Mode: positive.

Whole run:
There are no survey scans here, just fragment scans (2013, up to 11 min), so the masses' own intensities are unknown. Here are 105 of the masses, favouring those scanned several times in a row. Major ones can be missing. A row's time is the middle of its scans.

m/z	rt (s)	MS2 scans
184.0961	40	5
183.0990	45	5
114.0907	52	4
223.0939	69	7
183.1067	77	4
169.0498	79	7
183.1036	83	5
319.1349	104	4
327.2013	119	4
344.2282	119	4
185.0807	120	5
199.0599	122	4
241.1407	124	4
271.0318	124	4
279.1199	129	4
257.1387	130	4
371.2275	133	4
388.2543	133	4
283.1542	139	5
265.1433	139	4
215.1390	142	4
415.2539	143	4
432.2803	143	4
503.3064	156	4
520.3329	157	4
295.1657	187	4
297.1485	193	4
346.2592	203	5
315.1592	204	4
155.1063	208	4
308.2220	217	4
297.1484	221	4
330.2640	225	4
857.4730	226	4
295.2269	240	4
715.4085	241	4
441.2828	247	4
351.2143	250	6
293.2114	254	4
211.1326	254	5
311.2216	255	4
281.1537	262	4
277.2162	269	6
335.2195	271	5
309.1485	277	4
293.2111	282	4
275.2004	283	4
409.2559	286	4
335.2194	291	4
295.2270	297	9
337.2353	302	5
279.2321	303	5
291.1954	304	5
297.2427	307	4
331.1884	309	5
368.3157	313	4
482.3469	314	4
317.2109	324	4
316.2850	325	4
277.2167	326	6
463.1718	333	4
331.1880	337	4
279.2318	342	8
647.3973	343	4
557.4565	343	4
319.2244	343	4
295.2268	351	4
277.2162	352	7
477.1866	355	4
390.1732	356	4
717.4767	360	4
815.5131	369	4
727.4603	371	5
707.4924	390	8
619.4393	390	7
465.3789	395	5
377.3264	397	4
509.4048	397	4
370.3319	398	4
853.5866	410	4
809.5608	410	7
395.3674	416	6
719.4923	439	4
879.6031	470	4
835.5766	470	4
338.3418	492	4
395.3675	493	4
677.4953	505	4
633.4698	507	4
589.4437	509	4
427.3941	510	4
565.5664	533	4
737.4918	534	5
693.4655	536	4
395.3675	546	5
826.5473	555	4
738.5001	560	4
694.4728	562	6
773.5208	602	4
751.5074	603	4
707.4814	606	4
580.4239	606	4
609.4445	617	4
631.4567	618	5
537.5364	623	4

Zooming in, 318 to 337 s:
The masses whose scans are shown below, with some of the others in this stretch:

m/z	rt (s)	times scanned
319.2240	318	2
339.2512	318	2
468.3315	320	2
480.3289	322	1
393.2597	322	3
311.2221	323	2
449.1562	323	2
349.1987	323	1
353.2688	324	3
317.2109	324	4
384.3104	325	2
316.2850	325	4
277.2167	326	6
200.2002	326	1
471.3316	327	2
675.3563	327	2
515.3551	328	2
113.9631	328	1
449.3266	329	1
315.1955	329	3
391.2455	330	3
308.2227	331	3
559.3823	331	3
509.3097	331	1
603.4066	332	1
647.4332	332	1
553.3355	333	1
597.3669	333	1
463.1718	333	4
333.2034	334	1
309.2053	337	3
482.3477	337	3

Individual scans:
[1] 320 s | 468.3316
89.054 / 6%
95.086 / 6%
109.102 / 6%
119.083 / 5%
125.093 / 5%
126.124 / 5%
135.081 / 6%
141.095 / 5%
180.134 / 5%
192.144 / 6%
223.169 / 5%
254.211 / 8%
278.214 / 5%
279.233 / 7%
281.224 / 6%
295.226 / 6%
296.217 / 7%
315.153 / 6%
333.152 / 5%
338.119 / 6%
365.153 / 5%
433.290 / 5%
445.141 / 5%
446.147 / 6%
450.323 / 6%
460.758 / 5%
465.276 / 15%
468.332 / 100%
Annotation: By mass alone: 135.081 C9H11O+, 95.086 C7H11+.

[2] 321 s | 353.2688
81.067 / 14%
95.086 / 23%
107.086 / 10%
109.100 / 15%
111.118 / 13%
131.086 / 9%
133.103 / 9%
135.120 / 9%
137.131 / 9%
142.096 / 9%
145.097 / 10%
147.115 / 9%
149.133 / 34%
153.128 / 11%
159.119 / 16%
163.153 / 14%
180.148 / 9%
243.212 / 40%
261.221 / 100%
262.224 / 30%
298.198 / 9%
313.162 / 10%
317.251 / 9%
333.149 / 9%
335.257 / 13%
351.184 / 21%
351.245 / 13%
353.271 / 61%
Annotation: Neutral losses: H2O to 335.257. By mass alone: 142.096 C6H12N3O+, 109.100 C8H13+, 107.086 C8H11+.

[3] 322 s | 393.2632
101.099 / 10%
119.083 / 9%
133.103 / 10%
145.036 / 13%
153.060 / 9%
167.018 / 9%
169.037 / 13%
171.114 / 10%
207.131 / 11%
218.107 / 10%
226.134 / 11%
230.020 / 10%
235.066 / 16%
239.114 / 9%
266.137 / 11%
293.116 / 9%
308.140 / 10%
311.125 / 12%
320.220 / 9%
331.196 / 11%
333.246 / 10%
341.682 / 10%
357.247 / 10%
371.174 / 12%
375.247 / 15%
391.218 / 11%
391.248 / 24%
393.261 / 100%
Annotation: Ion formula probably C23H37O5+. Some main peaks are unassigned, so the spectrum may be mixed.

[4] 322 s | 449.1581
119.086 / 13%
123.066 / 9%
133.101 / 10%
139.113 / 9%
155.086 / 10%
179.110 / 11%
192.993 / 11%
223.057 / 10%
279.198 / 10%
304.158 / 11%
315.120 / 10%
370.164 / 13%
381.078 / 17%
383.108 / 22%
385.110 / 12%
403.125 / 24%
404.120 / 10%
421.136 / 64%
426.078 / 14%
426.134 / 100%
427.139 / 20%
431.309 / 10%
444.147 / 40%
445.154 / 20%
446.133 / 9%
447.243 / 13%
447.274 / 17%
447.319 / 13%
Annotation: By mass alone: 133.101 C10H13+, 119.086 C9H11+.

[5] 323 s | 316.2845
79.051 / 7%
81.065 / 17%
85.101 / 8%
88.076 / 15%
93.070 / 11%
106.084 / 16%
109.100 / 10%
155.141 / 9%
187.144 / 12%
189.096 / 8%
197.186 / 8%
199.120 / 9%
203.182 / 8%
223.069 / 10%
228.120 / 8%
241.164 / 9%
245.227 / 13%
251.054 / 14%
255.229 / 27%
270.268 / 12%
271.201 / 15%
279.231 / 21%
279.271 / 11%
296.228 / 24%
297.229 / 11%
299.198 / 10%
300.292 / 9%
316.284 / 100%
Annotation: Ion formula probably C18H38NO3+. Some main peaks are unassigned, so the spectrum may be mixed.

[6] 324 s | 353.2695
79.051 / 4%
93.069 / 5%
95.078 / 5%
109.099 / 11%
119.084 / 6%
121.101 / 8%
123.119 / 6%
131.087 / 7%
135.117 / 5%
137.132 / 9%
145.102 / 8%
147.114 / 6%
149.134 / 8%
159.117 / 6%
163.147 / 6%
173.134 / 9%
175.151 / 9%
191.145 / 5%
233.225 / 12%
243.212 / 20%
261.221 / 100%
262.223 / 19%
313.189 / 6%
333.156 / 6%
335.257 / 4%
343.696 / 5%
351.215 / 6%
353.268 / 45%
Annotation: A weak lead: MG 18:3, C21H36O4, [M+H]+. A better scan would help confirm this. (p = 0.54).
Peak assignments: 353.268 = C21H37O4+ precursor | 335.257 = C21H35O3+ (H2O lost) | 261.221 = C18H29O+ (C3H8O3 lost) | 233.225 = C17H29+ | 163.147 = C12H19+ | 159.117 = C12H15+ | 137.132 = C10H17+ | 121.101 = C9H13+ | 93.069 = C7H9+

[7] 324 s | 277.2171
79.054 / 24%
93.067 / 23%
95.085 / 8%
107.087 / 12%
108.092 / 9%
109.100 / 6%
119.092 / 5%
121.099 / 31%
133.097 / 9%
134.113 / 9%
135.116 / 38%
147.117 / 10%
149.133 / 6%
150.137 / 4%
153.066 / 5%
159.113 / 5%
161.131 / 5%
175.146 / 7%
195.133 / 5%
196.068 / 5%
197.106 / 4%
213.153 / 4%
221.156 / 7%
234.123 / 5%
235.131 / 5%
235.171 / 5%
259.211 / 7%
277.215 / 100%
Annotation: The ion is C18H29O2+.

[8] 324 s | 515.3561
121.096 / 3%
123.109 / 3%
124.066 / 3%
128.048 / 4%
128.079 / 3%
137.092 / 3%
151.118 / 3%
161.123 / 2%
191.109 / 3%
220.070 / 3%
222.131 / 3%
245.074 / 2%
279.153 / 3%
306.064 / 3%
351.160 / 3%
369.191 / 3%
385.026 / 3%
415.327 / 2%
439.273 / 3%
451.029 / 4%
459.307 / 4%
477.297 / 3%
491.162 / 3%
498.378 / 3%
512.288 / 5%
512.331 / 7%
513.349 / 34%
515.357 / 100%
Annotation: Ion formula probably C28H51O8+. A better scan would help confirm this.

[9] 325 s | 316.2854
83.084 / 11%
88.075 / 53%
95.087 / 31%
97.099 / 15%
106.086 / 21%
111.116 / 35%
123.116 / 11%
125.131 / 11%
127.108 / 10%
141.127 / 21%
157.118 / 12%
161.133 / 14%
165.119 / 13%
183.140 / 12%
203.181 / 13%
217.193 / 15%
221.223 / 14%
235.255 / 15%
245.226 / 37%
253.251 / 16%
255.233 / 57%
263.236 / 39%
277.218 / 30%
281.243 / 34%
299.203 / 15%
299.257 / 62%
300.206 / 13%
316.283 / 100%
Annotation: Ion formula probably C18H38NO3+.

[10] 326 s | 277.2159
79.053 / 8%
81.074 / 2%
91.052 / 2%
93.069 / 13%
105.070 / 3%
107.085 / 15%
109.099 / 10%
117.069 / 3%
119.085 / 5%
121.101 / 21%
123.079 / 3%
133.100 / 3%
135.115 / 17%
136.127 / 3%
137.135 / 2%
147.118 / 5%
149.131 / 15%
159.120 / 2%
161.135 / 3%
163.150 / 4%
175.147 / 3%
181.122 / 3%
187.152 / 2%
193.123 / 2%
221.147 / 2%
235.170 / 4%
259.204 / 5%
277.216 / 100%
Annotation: The ion is C18H29O2+. (p = 1.00).
Peak assignments: 277.216 = C18H29O2+ precursor | 259.204 = C18H27O+ (H2O lost) | 181.122 = C11H17O2+ (C7H12 lost) | 175.147 = C13H19+ | 149.131 = C11H17+ | 133.100 = C10H13+ | 123.079 = C8H11O+ | 121.101 = C9H13+ | 119.085 = C9H11+ | 117.069 = C9H9+ | 107.085 = C8H11+ | 105.070 = C8H9+ | 93.069 = C7H9+

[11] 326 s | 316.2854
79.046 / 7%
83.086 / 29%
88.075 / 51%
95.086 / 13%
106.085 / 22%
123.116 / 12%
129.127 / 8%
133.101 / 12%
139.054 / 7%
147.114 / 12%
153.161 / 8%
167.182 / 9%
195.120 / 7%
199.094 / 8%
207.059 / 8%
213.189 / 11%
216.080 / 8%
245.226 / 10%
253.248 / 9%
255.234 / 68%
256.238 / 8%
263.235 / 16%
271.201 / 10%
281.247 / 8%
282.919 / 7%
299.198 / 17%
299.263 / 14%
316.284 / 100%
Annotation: Ion formula probably C18H38NO3+.

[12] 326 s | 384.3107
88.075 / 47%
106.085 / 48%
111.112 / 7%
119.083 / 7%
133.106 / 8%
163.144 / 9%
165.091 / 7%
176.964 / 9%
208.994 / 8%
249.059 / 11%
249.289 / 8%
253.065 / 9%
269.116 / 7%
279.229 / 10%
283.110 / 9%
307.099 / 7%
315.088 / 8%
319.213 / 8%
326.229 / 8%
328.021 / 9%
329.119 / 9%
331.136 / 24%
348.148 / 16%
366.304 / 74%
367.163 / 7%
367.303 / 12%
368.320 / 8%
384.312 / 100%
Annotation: By mass alone: 165.091 C10H13O2+, 88.075 C4H10NO+.

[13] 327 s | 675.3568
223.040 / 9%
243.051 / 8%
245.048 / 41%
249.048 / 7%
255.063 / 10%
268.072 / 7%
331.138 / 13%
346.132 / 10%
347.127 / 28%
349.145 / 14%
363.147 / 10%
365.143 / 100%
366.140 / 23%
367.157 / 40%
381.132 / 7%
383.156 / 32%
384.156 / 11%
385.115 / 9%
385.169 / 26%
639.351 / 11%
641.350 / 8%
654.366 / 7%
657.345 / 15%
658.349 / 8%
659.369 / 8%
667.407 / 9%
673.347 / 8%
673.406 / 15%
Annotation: Formula C36H44F2N8O3 ([M+H]+), rings plus double bonds: 18. No structure assigned.
Peak assignments: 657.345 = C36H43F2N8O2+ (H2O lost) | 639.351 = C36H44FN8O2+ (HFO lost) | 381.132 = C23H17N4O2+ | 367.157 = C17H21F2N4O3+ | 366.140 = C21H18F2N3O+ | 347.127 = C23H15N4+ | 346.132 = C24H16N3+ | 268.072 = C12H7FN7+ | 255.063 = C8H8FN6O3+ | 245.048 = C13H8FNO3+• | 243.051 = C11H7N4O3+

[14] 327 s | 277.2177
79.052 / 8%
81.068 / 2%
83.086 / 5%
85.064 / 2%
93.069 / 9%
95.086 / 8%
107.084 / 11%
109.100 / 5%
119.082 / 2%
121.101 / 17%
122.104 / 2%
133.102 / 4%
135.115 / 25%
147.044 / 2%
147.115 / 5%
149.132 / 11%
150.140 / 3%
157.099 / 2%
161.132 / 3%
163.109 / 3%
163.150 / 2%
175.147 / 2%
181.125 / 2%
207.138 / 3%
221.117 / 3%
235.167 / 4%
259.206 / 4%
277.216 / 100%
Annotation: Neutral losses: H2O to 259.206. By mass alone: 161.132 C12H17+, 121.101 C9H13+.

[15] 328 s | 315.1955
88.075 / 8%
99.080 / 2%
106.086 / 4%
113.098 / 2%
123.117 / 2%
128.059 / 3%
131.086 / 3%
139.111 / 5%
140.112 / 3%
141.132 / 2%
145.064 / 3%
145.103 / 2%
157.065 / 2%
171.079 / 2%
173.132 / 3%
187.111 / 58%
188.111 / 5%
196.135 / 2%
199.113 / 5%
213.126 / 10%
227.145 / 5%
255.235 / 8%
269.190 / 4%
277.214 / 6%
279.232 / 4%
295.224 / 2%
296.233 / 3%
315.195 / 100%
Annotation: [M+H]+ of C20H26O3; probably CC(C)c1ccc2c(c1)C(=O)CC1C(C)(C(=O)O)CCCC21C or a near isomer. (p = 0.75).
Peak assignments: 315.195 = C20H27O3+ precursor | 269.190 = C19H25O+ (CH2O2 lost) | 213.126 = C15H17O+ | 187.111 = C13H15O+ | 173.132 = C13H17+ | 145.064 = C10H9O+ | 139.111 = C9H15O+
Candidates for C20H26O3 [M+H]+, with the chance of each: CC(C)c1ccc2c(c1)C(=O)CC1C(C)(C(=O)O)CCCC21C 0.43 | CC(C)c1ccc2c(c1)C(=O)C(O)C1C(C)(C=O)CCCC21C 0.05 | not listed 0.52

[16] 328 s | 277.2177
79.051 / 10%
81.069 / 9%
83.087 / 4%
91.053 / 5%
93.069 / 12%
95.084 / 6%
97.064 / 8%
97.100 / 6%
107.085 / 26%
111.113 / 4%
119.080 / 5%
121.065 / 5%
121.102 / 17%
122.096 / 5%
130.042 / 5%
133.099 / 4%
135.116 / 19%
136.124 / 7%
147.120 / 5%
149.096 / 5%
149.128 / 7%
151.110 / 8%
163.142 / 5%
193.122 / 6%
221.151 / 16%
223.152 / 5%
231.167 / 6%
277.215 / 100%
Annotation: By mass alone: 135.116 C10H15+.

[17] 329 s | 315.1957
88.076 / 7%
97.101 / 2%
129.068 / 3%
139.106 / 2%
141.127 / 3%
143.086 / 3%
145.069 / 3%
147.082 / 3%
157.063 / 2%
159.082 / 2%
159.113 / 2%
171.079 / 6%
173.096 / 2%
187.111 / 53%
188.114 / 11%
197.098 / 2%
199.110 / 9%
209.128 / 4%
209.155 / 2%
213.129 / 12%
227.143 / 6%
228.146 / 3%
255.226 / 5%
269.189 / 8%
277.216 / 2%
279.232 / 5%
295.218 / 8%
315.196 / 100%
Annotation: Neutral losses: CH2O2 to 269.189. By mass alone: 141.127 C9H17O+.

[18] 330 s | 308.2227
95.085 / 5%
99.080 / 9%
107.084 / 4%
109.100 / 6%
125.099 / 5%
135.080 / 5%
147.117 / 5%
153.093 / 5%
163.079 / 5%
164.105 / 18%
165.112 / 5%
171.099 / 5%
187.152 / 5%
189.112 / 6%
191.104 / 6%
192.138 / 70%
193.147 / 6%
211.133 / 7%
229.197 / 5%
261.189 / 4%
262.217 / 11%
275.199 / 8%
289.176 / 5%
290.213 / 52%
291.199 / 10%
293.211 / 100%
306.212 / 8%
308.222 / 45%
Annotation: The ion is C18H30NO3+. A better scan would help confirm this.

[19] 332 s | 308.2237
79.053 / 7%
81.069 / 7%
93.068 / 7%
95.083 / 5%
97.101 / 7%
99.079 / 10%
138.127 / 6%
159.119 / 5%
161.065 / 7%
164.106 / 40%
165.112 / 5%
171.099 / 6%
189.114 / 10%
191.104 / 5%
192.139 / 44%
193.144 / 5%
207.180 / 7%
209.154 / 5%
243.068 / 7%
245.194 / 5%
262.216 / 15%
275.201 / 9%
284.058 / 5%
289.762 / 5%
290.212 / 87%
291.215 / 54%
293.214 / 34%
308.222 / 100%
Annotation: Neutral losses: H2O to 290.212. By mass alone: 138.127 C9H16N+, 97.101 C7H13+, 79.053 C6H7+.

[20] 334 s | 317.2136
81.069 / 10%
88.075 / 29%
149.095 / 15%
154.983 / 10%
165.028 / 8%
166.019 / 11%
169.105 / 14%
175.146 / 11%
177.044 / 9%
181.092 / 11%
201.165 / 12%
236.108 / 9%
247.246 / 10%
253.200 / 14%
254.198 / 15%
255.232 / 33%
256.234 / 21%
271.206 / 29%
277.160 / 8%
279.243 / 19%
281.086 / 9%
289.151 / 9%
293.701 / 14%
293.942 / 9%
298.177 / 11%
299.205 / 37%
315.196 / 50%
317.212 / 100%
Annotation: Neutral losses: CH2O2 to 271.206. By mass alone: 81.069 C6H9+.

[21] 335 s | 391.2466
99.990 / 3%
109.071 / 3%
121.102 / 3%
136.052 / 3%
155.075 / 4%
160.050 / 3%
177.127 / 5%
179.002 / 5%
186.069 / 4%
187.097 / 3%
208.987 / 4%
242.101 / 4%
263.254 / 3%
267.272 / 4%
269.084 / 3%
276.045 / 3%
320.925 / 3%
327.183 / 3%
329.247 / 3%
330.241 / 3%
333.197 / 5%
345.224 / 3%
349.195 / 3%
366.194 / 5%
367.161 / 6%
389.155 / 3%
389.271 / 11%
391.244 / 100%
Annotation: Ion formula probably C23H35O5+. A better scan would help confirm this.

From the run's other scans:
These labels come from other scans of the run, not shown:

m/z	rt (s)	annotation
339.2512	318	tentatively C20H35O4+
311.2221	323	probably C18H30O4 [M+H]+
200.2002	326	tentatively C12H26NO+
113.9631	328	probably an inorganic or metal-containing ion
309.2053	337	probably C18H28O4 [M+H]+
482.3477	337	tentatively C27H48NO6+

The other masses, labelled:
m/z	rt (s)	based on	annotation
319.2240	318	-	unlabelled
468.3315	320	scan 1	unlabelled
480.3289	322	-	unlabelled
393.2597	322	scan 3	tentatively C23H37O5+ (the spectrum may be mixed)
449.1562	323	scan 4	unlabelled
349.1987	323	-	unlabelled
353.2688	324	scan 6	tentatively MG 18:3, C21H36O4 [M+H]+
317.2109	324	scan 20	unlabelled
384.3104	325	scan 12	unlabelled
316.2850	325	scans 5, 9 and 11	tentatively C18H38NO3+ (the spectrum may be mixed)
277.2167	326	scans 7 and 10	probably C18H29O2+
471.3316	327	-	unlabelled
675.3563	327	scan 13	probably C36H44F2N8O3 [M+H]+
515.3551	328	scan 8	tentatively C28H51O8+
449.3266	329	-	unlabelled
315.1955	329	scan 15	likely CC(C)c1ccc2c(c1)C(=O)CC1C(C)(C(=O)O)CCCC21C or an isomer, C20H26O3 [M+H]+
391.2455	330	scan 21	tentatively C23H35O5+
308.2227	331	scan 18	probably C18H30NO3+
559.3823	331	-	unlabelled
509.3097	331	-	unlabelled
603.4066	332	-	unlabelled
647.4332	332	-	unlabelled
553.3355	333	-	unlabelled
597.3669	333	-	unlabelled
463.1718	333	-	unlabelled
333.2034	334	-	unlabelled